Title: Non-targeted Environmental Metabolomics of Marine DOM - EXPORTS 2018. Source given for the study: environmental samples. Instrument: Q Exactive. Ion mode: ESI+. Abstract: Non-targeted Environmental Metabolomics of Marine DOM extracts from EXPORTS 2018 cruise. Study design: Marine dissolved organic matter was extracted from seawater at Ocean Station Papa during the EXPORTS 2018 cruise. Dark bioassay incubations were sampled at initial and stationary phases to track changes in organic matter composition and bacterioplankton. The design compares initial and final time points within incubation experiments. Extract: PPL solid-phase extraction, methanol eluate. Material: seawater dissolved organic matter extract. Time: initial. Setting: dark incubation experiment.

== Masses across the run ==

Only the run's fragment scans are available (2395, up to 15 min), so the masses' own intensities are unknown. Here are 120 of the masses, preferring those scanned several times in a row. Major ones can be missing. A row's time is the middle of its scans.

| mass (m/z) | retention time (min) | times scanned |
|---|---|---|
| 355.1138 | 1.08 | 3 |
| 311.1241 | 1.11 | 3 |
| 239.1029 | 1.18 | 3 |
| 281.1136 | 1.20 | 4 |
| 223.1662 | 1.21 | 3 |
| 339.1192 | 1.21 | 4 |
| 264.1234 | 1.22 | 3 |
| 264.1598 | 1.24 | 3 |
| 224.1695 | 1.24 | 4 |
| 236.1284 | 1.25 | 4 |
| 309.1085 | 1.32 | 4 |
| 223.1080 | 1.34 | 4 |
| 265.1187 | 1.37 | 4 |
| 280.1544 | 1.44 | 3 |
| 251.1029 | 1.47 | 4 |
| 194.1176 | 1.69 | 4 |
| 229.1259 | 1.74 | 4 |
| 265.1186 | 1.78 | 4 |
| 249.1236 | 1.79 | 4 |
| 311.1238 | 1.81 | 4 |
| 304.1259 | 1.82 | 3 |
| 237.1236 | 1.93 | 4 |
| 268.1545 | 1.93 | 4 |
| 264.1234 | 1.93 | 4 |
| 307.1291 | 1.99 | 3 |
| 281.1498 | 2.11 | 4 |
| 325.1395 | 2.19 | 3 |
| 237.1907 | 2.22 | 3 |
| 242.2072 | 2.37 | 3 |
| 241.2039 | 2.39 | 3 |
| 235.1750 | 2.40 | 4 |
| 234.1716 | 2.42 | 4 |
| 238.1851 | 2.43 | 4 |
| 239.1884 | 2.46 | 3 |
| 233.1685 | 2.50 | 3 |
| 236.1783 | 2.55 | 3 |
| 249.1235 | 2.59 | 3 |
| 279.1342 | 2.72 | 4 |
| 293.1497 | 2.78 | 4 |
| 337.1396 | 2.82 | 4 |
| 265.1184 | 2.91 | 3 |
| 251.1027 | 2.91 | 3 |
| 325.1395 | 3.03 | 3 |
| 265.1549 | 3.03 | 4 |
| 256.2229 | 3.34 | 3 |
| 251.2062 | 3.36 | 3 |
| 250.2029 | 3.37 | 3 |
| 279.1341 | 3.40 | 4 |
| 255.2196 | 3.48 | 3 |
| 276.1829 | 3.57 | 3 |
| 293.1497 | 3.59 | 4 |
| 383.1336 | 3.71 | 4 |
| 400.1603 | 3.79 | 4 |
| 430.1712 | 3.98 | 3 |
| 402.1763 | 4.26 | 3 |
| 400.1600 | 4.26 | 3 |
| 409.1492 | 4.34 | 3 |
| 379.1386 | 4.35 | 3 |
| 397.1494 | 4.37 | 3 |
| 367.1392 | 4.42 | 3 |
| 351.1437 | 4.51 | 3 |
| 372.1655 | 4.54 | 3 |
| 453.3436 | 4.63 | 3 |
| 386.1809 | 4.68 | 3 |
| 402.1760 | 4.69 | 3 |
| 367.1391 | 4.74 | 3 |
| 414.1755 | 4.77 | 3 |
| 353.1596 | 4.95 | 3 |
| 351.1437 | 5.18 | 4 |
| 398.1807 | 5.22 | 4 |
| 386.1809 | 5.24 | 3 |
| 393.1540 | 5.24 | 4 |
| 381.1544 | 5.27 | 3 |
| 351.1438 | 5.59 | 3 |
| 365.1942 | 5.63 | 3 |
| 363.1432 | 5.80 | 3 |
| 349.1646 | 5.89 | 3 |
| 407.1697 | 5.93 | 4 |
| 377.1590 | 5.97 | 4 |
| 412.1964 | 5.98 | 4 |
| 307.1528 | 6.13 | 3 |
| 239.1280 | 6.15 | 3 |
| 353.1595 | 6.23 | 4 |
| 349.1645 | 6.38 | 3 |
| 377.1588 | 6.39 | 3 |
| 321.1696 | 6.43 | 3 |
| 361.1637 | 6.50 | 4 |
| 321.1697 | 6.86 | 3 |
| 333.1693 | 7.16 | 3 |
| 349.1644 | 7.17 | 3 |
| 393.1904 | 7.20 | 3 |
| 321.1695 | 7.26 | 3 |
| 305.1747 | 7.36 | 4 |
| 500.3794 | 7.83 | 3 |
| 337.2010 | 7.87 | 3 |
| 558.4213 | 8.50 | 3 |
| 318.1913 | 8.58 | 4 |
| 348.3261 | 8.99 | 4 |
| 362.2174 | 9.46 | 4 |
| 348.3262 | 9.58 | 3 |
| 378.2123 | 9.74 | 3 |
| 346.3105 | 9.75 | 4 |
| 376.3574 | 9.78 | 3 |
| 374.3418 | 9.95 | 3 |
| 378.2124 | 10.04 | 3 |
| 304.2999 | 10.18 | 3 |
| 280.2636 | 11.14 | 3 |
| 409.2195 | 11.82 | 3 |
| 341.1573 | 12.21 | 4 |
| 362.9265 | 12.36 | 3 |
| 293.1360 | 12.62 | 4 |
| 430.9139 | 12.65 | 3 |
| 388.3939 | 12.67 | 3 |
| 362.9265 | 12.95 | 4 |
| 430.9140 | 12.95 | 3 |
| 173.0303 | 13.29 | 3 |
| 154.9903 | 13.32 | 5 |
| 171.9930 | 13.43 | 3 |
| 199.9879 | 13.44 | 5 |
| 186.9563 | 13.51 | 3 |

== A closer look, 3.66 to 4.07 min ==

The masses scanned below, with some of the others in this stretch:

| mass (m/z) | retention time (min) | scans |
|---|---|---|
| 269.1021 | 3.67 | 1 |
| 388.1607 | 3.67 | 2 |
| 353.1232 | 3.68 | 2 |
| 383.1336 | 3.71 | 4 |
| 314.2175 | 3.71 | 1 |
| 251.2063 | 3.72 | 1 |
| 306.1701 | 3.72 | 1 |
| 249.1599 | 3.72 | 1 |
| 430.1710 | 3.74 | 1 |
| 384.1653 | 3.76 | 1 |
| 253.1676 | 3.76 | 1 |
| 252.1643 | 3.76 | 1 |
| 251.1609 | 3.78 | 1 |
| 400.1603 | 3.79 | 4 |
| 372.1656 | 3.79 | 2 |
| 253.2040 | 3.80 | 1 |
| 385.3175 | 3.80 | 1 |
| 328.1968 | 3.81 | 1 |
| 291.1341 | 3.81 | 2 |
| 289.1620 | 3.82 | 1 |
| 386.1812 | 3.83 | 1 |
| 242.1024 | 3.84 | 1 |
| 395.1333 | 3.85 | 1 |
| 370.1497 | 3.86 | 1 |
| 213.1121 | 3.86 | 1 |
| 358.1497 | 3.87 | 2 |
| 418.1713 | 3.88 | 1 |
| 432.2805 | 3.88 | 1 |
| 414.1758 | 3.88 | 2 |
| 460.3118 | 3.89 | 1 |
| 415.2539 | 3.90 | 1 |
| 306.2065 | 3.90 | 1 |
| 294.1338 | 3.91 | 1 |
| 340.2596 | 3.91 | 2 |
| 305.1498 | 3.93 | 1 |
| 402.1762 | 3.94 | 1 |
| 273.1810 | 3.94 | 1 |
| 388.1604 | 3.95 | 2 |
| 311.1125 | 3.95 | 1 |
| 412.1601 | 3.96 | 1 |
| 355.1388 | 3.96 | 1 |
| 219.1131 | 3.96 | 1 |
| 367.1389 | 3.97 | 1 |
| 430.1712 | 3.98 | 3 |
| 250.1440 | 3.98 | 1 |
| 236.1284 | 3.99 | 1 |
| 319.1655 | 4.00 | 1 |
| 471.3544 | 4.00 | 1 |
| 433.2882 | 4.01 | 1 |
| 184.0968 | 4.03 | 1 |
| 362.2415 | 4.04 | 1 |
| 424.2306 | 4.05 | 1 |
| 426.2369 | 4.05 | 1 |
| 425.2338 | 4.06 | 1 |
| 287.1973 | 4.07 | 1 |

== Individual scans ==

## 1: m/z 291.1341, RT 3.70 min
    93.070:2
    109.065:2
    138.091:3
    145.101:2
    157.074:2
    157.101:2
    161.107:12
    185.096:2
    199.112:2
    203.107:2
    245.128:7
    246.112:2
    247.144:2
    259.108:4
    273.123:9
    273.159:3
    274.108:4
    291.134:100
The ion is C15H19N2O4+.
Peaks:
  93.070 C7H9+ (C8H10N2O4 lost)
  109.065 C7H9O+ (C8H10N2O3 lost)
  138.091 C8H12NO+ (C7H7NO3 lost)
  145.101 C11H13+ (C4H6N2O4 lost)
  157.101 C12H13+ (C3H6N2O4 lost)
  161.107 C10H13N2+ (C5H6O4 lost)
  185.096 C13H13O+ (C2H6N2O3 lost)
  199.112 C14H15O+ (CH4N2O3 lost)
  203.107 C13H15O2+ (C2H4N2O2 lost)
  246.112 C14H16NO3+ (CH3NO lost)
  247.144 C14H19N2O2+ (CO2 lost)
  259.108 C14H15N2O3+ (CH4O lost)
  273.123 C15H17N2O3+ (H2O lost)
  274.108 C15H16NO4+ (NH3 lost)
  291.134 C15H19N2O4+ precursor

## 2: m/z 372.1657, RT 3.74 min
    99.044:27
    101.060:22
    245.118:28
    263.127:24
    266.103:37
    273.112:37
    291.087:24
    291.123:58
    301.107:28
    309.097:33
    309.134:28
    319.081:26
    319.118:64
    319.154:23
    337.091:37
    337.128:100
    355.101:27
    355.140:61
The ion is C17H26NO8+.
Peaks:
  99.044 C5H7O2+
  101.060 C5H9O2+
  245.118 C15H17O3+
  263.127 C15H19O4+ (C2H7NO4 lost)
  266.103 C13H16NO5+ (C4H10O3 lost)
  273.112 C16H17O4+
  291.087 C15H15O6+
  291.123 C16H19O5+
  301.107 C17H17O5+
  309.097 C15H17O7+
  309.134 C16H21O6+ (CH5NO2 lost)
  319.118 C17H19O6+ (2 H2O + NH3 lost)
  337.128 C17H21O7+ (H2O + NH3 lost)
  355.140 C17H23O8+ (NH3 lost)

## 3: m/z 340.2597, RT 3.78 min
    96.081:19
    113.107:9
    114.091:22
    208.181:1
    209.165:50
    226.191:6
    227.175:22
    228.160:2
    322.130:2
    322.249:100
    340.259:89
The ion is C18H34N3O3+. Likely class: Lactams.
Peaks:
  96.081 C6H10N+
  113.107 C6H13N2+
  114.091 C6H12NO+
  209.165 C12H21N2O+ (C6H13NO2 lost)
  226.191 C12H24N3O+ (C6H10O2 lost)
  227.175 C12H23N2O2+ (C6H11NO lost)
  322.249 C18H32N3O2+ (H2O lost)
  340.259 C18H34N3O3+ precursor

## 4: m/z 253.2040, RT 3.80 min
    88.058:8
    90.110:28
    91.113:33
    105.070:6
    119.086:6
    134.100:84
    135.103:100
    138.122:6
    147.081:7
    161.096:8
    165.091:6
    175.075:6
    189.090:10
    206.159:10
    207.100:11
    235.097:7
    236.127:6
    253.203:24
No formula scored well. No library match.

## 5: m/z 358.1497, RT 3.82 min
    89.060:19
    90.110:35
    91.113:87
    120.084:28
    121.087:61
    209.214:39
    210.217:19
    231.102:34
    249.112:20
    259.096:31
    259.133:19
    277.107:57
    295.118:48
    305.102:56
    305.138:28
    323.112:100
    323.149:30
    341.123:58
Likely formula C16H20O8 ([M+NH4]+, ion C16H24NO8+).
Peaks:
  89.060 C4H9O2+
  231.102 C14H15O3+
  249.112 C14H17O4+ (C2H7NO4 lost)
  259.096 C15H15O4+
  277.107 C15H17O5+
  295.118 C15H19O6+ (CH5NO2 lost)
  305.102 C16H17O6+ (2 H2O + NH3 lost)
  323.112 C16H19O7+ (H2O + NH3 lost)
  341.123 C16H21O8+ (NH3 lost)

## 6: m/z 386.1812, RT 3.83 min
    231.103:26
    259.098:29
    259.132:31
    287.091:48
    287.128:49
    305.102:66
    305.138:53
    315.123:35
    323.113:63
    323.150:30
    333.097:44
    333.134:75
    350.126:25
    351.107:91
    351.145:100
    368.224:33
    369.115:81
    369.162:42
Likely formula C18H24O8 ([M+NH4]+, ion C18H28NO8+).
Peaks:
  287.091 C16H15O5+
  287.128 C17H19O4+
  305.102 C16H17O6+
  305.138 C17H21O5+
  315.123 C18H19O5+
  323.113 C16H19O7+
  323.150 C17H23O6+ (CH5NO2 lost)
  333.134 C18H21O6+ (2 H2O + NH3 lost)
  351.145 C18H23O7+ (H2O + NH3 lost)

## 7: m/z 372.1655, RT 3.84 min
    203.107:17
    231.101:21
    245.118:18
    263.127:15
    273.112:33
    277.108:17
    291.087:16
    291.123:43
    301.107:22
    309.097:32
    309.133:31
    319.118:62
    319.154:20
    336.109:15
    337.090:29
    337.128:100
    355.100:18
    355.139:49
Likely formula C17H22O8 ([M+NH4]+, ion C17H26NO8+).
Peaks:
  203.107 C13H15O2+ (C4H11NO6 lost)
  231.101 C14H15O3+
  245.118 C15H17O3+
  263.127 C15H19O4+ (C2H7NO4 lost)
  273.112 C16H17O4+
  277.108 C15H17O5+
  291.087 C15H15O6+
  291.123 C16H19O5+
  301.107 C17H17O5+
  309.097 C15H17O7+
  309.133 C16H21O6+ (CH5NO2 lost)
  319.118 C17H19O6+ (2 H2O + NH3 lost)
  337.128 C17H21O7+ (H2O + NH3 lost)
  355.139 C17H23O8+ (NH3 lost)

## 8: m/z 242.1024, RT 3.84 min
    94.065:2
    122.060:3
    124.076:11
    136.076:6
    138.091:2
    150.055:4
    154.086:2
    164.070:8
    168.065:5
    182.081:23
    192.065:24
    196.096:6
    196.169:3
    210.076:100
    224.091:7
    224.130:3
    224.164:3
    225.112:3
Likely formula C11H15NO5 ([M+H]+, ion C11H16NO5+).
Peaks:
  124.076 C7H10NO+ (C4H6O4 lost)
  136.076 C8H10NO+ (C3H6O4 lost)
  164.070 C9H10NO2+ (C2H6O3 lost)
  168.065 C8H10NO3+ (C3H6O2 lost)
  182.081 C9H12NO3+ (C2H4O2 lost)
  192.065 C10H10NO3+
  196.096 C10H14NO3+ (CH2O2 lost)
  210.076 C10H12NO4+ (CH4O lost)
  224.091 C11H14NO4+ (H2O lost)

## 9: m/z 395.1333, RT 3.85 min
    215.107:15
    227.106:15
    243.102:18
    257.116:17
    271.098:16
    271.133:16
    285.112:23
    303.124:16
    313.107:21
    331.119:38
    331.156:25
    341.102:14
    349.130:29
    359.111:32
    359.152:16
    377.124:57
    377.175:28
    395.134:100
Likely formula C19H22O9 ([M+H]+, ion C19H23O9+).
Peaks:
  215.107 C14H15O2+ (C5H8O7 lost)
  227.106 C15H15O2+ (C4H8O7 lost)
  243.102 C15H15O3+ (C4H8O6 lost)
  271.098 C16H15O4+ (C3H8O5 lost)
  271.133 C17H19O3+ (C2H4O6 lost)
  285.112 C17H17O4+ (C2H6O5 lost)
  313.107 C18H17O5+
  341.102 C19H17O6+ (3 H2O lost)
  377.124 C19H21O8+ (H2O lost)
  395.134 C19H23O9+ precursor

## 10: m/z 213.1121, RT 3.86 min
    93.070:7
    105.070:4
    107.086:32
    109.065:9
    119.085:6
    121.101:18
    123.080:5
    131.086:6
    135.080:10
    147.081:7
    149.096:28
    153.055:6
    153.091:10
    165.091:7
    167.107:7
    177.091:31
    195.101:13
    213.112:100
Likely formula C11H16O4 ([M+H]+, ion C11H17O4+).
Peaks:
  93.070 C7H9+ (C4H8O4 lost)
  105.070 C8H9+ (C3H8O4 lost)
  107.086 C8H11+ (C3H6O4 lost)
  109.065 C7H9O+ (C4H8O3 lost)
  119.085 C9H11+ (C2H6O4 lost)
  121.101 C9H13+ (C2H4O4 lost)
  131.086 C10H11+
  135.080 C9H11O+ (C2H6O3 lost)
  147.081 C10H11O+
  149.096 C10H13O+ (CH2O2 + H2O lost)
  153.055 C8H9O3+ (C3H8O lost)
  153.091 C9H13O2+ (C2H4O2 lost)
  165.091 C10H13O2+ (CH4O2 lost)
  167.107 C10H15O2+ (CH2O2 lost)
  177.091 C11H13O2+ (2 H2O lost)
  195.101 C11H15O3+ (H2O lost)
  213.112 C11H17O4+ precursor

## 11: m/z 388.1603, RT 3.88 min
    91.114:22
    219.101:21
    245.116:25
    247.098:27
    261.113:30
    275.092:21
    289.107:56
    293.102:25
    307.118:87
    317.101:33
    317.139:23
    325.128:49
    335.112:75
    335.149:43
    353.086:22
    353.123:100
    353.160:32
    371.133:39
Likely formula C17H22O9 ([M+NH4]+, ion C17H26NO9+). Likely class: Prenol lipids.
Peaks:
  219.101 C13H15O3+ (C4H11NO6 lost)
  261.113 C15H17O4+
  275.092 C15H15O5+
  289.107 C16H17O5+
  293.102 C15H17O6+
  307.118 C16H19O6+
  317.101 C17H17O6+
  325.128 C16H21O7+ (CH5NO2 lost)
  335.112 C17H19O7+ (2 H2O + NH3 lost)
  353.123 C17H21O8+ (H2O + NH3 lost)
  371.133 C17H23O9+ (NH3 lost)

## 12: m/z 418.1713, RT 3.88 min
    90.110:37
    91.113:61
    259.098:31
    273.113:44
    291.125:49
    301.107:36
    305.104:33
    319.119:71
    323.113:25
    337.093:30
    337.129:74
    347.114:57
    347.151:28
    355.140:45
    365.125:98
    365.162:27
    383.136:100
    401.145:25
The ion is C18H28NO10+.

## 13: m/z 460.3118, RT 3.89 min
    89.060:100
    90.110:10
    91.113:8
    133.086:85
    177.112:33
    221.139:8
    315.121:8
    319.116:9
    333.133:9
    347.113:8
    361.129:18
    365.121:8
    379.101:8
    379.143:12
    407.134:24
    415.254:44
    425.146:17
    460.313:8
Likely formula C20H42O10 ([M+NH4]+, ion C20H46NO10+). Likely class: Organooxygen compounds.
Peaks:
  89.060 C4H9O2+
  133.086 C6H13O3+
  177.112 C8H17O4+
  221.139 C10H21O5+
  415.254 C18H39O10+ (C2H7N lost)
  460.313 C20H46NO10+ precursor

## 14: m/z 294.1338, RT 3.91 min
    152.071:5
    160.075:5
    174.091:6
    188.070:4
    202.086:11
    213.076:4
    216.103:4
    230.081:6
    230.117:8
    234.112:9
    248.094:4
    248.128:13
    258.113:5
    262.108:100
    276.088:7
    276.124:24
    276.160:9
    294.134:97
The ion is C15H20NO5+.
Peaks:
  152.071 C8H10NO2+ (C7H10O3 lost)
  160.075 C10H10NO+ (C5H10O4 lost)
  174.091 C11H12NO+ (C4H8O4 lost)
  188.070 C11H10NO2+ (C4H10O3 lost)
  202.086 C12H12NO2+ (C3H8O3 lost)
  230.081 C13H12NO3+
  230.117 C14H16NO2+ (CH2O2 + H2O lost)
  234.112 C13H16NO3+ (C2H4O2 lost)
  248.128 C14H18NO3+ (CH2O2 lost)
  258.113 C15H16NO3+ (2 H2O lost)
  262.108 C14H16NO4+ (CH4O lost)
  276.124 C15H18NO4+ (H2O lost)
  294.134 C15H20NO5+ precursor

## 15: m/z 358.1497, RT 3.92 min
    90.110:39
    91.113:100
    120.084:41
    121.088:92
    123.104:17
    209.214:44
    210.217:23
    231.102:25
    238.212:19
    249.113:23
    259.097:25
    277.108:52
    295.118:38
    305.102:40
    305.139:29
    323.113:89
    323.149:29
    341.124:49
Likely formula C16H20O8 ([M+NH4]+, ion C16H24NO8+). This scan alone may not settle the call.
Peaks:
  231.102 C14H15O3+
  249.113 C14H17O4+ (C2H7NO4 lost)
  259.097 C15H15O4+
  277.108 C15H17O5+
  295.118 C15H19O6+ (CH5NO2 lost)
  305.102 C16H17O6+ (2 H2O + NH3 lost)
  323.113 C16H19O7+ (H2O + NH3 lost)
  341.124 C16H21O8+ (NH3 lost)

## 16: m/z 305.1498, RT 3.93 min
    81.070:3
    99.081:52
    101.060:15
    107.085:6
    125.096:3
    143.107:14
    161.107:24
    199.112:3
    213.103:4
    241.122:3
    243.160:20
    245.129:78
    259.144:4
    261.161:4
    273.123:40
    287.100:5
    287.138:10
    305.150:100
Ion formula probably C16H21N2O4+.
Peaks:
  81.070 C6H9+
  99.081 C6H11O+
  101.060 C5H9O2+
  107.085 C8H11+ (C8H10N2O4 lost)
  125.096 C8H13O+ (C8H8N2O3 lost)
  143.107 C8H15O2+ (C8H6N2O2 lost)
  161.107 C10H13N2+ (C6H8O4 lost)
  213.103 C13H13N2O+ (C3H8O3 lost)
  245.129 C14H17N2O2+ (C2H4O2 lost)
  259.144 C15H19N2O2+ (CH2O2 lost)
  261.161 C15H21N2O2+ (CO2 lost)
  273.123 C15H17N2O3+ (CH4O lost)
  305.150 C16H21N2O4+ precursor

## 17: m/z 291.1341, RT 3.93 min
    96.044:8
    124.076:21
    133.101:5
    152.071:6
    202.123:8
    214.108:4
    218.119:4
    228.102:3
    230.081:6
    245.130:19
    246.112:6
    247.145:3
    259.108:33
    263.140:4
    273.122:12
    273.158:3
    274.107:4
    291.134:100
The ion is C15H19N2O4+.
Peaks:
  96.044 C5H6NO+ (C10H13NO3 lost)
  124.076 C7H10NO+ (C8H9NO3 lost)
  133.101 C10H13+ (C5H6N2O4 lost)
  152.071 C8H10NO2+ (C7H9NO2 lost)
  202.123 C13H16NO+ (C2H3NO3 lost)
  214.108 C10H16NO4+ (C5H3N lost)
  228.102 C14H14NO2+ (CH5NO2 lost)
  230.081 C13H12NO3+ (C2H7NO lost)
  246.112 C14H16NO3+ (CH3NO lost)
  259.108 C14H15N2O3+ (CH4O lost)
  263.140 C14H19N2O3+ (CO lost)
  274.107 C15H16NO4+ (NH3 lost)
  291.134 C15H19N2O4+ precursor

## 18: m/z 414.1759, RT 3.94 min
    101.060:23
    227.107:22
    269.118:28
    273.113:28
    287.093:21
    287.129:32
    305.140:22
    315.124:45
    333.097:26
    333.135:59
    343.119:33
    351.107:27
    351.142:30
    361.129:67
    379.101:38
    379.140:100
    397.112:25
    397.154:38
Likely formula C19H24O9 ([M+NH4]+, ion C19H28NO9+).
Peaks:
  101.060 C5H9O2+
  227.107 C15H15O2+
  269.118 C17H17O3+
  287.093 C16H15O5+
  287.129 C17H19O4+
  315.124 C18H19O5+
  333.097 C17H17O7+
  343.119 C19H19O6+
  351.107 C17H19O8+
  361.129 C19H21O7+ (2 H2O + NH3 lost)

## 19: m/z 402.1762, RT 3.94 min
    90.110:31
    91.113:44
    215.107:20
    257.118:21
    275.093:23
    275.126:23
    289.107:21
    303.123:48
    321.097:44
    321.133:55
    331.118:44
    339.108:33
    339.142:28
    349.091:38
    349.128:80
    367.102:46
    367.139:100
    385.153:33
Likely formula C18H24O9 ([M+NH4]+, ion C18H28NO9+).
Peaks:
  215.107 C14H15O2+
  257.118 C16H17O3+
  289.107 C16H17O5+
  303.123 C17H19O5+
  321.097 C16H17O7+
  321.133 C17H21O6+
  331.118 C18H19O6+
  339.108 C16H19O8+
  349.128 C18H21O7+ (2 H2O + NH3 lost)
  367.139 C18H23O8+ (H2O + NH3 lost)

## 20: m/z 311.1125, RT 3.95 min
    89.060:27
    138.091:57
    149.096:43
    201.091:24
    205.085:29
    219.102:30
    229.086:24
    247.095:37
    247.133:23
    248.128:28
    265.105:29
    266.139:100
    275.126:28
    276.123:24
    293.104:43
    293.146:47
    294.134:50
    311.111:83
The ion is C15H19O7+. Another ion of the same compound would help confirm this.

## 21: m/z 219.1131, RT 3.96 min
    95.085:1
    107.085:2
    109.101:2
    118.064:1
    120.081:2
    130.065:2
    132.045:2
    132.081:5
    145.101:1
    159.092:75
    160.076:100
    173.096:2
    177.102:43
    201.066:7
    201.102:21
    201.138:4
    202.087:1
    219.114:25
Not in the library, but it fragments like C5:0 Serotonin (CCCCC(=O)NCCc1c[nH]c2ccc(O)cc12) offset by -42.0470 = -C3H6. Likely C12H14N2O2, observed as [M+H]+. The link is tentative.
Peaks:
  132.045 C8H6NO+ (C4H9NO lost)
  132.081 C9H10N+ (C3H5NO2 lost)
  159.092 C10H11N2+ (C2H4O2 lost)
  160.076 C10H10NO+ (C2H5NO lost)
  177.102 C10H13N2O+ (C2H2O lost)
  201.102 C12H13N2O+ (H2O lost)
  202.087 C12H12NO2+ (NH3 lost)
  219.114 C12H15N2O2+ precursor

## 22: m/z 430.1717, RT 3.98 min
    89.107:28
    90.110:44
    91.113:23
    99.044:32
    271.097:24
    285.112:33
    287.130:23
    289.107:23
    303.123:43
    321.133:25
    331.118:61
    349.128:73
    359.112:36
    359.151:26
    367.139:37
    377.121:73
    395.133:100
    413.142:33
Likely formula C19H24O10 ([M+NH4]+, ion C19H28NO10+).
Peaks:
  99.044 C5H7O2+
  271.097 C16H15O4+
  285.112 C17H17O4+
  289.107 C16H17O5+
  303.123 C17H19O5+
  321.133 C17H21O6+ (C2H7NO4 lost)
  331.118 C18H19O6+
  349.128 C18H21O7+
  359.112 C19H19O7+
  367.139 C18H23O8+ (CH5NO2 lost)
  395.133 C19H23O9+ (H2O + NH3 lost)

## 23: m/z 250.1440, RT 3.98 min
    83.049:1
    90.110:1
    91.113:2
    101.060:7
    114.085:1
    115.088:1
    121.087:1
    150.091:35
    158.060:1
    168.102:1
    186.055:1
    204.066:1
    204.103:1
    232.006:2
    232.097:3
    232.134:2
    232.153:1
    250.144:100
The ion is C14H20NO3+.
Peaks:
  101.060 C5H9O2+ (C9H11NO lost)
  150.091 C9H12NO+ (C5H8O2 lost)
  232.134 C14H18NO2+ (H2O lost)
  250.144 C14H20NO3+ precursor

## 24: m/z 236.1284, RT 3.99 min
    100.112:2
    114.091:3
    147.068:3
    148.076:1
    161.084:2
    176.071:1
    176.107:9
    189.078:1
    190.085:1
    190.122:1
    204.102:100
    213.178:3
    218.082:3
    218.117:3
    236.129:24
Likely formula C13H17NO3 ([M+H]+, ion C13H18NO3+).
Peaks:
  176.107 C11H14NO+ (C2H4O2 lost)
  204.102 C12H14NO2+ (CH4O lost)
  236.129 C13H18NO3+ precursor

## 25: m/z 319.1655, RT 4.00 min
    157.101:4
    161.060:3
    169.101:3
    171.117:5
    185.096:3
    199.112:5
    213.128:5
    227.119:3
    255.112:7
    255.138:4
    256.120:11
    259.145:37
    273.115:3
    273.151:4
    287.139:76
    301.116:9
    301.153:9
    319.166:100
Likely formula C17H22N2O4 ([M+H]+, ion C17H23N2O4+).
Peaks:
  157.101 C12H13+ (C5H10N2O4 lost)
  171.117 C13H15+ (C4H8N2O4 lost)
  185.096 C13H13O+ (C4H10N2O3 lost)
  199.112 C14H15O+ (C3H8N2O3 lost)
  213.128 C15H17O+ (C2H6N2O3 lost)
  227.119 C14H15N2O+ (C3H8O3 lost)
  256.120 C15H16N2O2+•
  259.145 C15H19N2O2+ (C2H4O2 lost)
  287.139 C16H19N2O3+ (CH4O lost)
  319.166 C17H23N2O4+ precursor

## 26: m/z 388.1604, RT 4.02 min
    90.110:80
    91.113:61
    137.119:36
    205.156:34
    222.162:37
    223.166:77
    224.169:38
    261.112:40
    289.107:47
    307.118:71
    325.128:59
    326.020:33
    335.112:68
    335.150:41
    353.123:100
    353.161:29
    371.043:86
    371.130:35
Ion formula probably C17H26NO9+.
Peaks:
  222.162 C14H22O2+•
  261.112 C15H17O4+
  289.107 C16H17O5+
  307.118 C16H19O6+
  325.128 C16H21O7+ (CH5NO2 lost)
  335.112 C17H19O7+ (2 H2O + NH3 lost)
  353.123 C17H21O8+ (H2O + NH3 lost)

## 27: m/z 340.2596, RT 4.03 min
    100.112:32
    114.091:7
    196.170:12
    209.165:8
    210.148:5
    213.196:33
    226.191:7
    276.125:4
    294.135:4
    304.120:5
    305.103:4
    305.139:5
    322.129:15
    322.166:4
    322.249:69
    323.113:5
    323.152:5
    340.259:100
Likely formula C18H33N3O3 ([M+H]+, ion C18H34N3O3+).
Peaks:
  100.112 C6H14N+
  114.091 C6H12NO+
  196.170 C12H22NO+ (C6H12N2O2 lost)
  209.165 C12H21N2O+ (C6H13NO2 lost)
  210.148 C12H20NO2+ (C6H14N2O lost)
  213.196 C12H25N2O+ (C6H9NO2 lost)
  226.191 C12H24N3O+ (C6H10O2 lost)
  322.249 C18H32N3O2+ (H2O lost)
  340.259 C18H34N3O3+ precursor
Structure candidates for C18H33N3O3 [M+H]+, most likely first:
  0.17 O=C1CCCCCNC(=O)CCCCC(=O)NCCCCCCN1 (in silico)
  0.12 O=C1CCCCCNC(=O)CCCCCNC(=O)CCCCCN1
  0.71 something else

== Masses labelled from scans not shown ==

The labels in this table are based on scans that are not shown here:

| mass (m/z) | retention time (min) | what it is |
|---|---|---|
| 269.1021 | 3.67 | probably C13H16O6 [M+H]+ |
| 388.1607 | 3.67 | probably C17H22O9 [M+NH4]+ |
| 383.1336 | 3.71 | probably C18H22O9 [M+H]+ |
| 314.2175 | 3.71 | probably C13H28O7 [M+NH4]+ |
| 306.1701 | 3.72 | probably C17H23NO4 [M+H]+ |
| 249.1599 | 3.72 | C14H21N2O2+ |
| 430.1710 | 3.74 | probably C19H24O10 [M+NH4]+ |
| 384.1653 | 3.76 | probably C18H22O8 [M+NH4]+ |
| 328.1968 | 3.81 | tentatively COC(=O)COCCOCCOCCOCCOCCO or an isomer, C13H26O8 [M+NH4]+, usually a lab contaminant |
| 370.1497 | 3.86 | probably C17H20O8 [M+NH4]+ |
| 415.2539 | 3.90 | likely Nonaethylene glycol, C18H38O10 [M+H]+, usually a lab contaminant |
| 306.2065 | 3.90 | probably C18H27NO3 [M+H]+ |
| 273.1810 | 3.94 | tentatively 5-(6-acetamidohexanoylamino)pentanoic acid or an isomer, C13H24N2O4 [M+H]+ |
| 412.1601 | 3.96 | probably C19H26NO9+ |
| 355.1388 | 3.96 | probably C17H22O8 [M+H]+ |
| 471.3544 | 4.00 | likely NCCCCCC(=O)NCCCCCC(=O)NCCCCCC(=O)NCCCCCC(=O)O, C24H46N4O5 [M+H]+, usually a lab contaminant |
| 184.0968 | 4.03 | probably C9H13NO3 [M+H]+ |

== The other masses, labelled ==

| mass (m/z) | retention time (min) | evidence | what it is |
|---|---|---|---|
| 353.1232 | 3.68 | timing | probably [M+H-H2O]+ of the molecule that gives 388.1607 (C17H22O9) |
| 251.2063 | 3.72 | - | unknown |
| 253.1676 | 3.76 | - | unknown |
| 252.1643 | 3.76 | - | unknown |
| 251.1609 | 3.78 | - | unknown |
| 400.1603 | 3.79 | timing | probably [M+NH4]+ of the molecule that gives 383.1336 (C18H22O9) |
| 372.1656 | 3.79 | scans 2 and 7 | probably C17H22O8 [M+NH4]+ |
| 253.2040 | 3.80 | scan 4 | unknown |
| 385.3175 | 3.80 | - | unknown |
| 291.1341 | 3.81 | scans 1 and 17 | C15H19N2O4+ |
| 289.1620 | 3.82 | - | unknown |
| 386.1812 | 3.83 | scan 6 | probably C18H24O8 [M+NH4]+ |
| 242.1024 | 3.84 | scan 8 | probably C11H15NO5 [M+H]+ |
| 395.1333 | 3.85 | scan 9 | probably C19H22O9 [M+H]+ |
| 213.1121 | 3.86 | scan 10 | probably C11H16O4 [M+H]+ |
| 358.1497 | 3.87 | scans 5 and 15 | probably C16H20O8 [M+NH4]+ |
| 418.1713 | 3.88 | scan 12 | probably C18H28NO10+ |
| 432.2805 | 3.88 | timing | probably [M+NH4]+ of the molecule that gives 415.2539 (likely Nonaethylene glycol), usually a lab contaminant |
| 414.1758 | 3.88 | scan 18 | probably C19H24O9 [M+NH4]+ |
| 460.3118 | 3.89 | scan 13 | probably C20H42O10 [M+NH4]+ |
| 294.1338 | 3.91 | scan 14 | C15H20NO5+ |
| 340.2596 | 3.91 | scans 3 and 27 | probably C18H33N3O3 [M+H]+ |
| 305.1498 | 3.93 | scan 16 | tentatively C16H21N2O4+ |
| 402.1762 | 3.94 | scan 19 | probably C18H24O9 [M+NH4]+ |
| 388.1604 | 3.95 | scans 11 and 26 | probably C17H22O9 [M+NH4]+ |
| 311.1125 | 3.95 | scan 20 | probably C15H19O7+ |
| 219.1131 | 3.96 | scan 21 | probably C12H14N2O2 [M+H]+ |
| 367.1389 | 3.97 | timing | probably [M+H-H2O]+ of the molecule that gives 402.1762 (C18H24O9) |
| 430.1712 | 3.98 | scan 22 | probably C19H24O10 [M+NH4]+ |
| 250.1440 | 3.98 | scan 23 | C14H20NO3+ |
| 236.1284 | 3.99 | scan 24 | probably C13H17NO3 [M+H]+ |
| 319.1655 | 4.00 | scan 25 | probably C17H22N2O4 [M+H]+ |
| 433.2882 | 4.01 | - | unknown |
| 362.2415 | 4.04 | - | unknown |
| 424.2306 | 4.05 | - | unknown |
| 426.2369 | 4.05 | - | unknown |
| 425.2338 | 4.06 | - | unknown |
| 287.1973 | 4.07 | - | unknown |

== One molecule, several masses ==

- At 3.67 min, 2 masses probably come from one molecule, C17H22O9: 388.1607 [M+NH4]+ and 353.1232 [M+H-H2O]+.
- At 3.71 min, 2 masses probably come from one molecule, C18H22O9: 383.1336 [M+H]+ and 400.1603 [M+NH4]+.
- At 3.90 min, 2 masses probably come from one molecule, likely Nonaethylene glycol (C18H38O10), usually a lab contaminant: 415.2539 [M+H]+ and 432.2805 [M+NH4]+.
- At 3.94 min, 2 masses probably come from one molecule, C18H24O9: 402.1762 [M+NH4]+ and 367.1389 [M+H-H2O]+.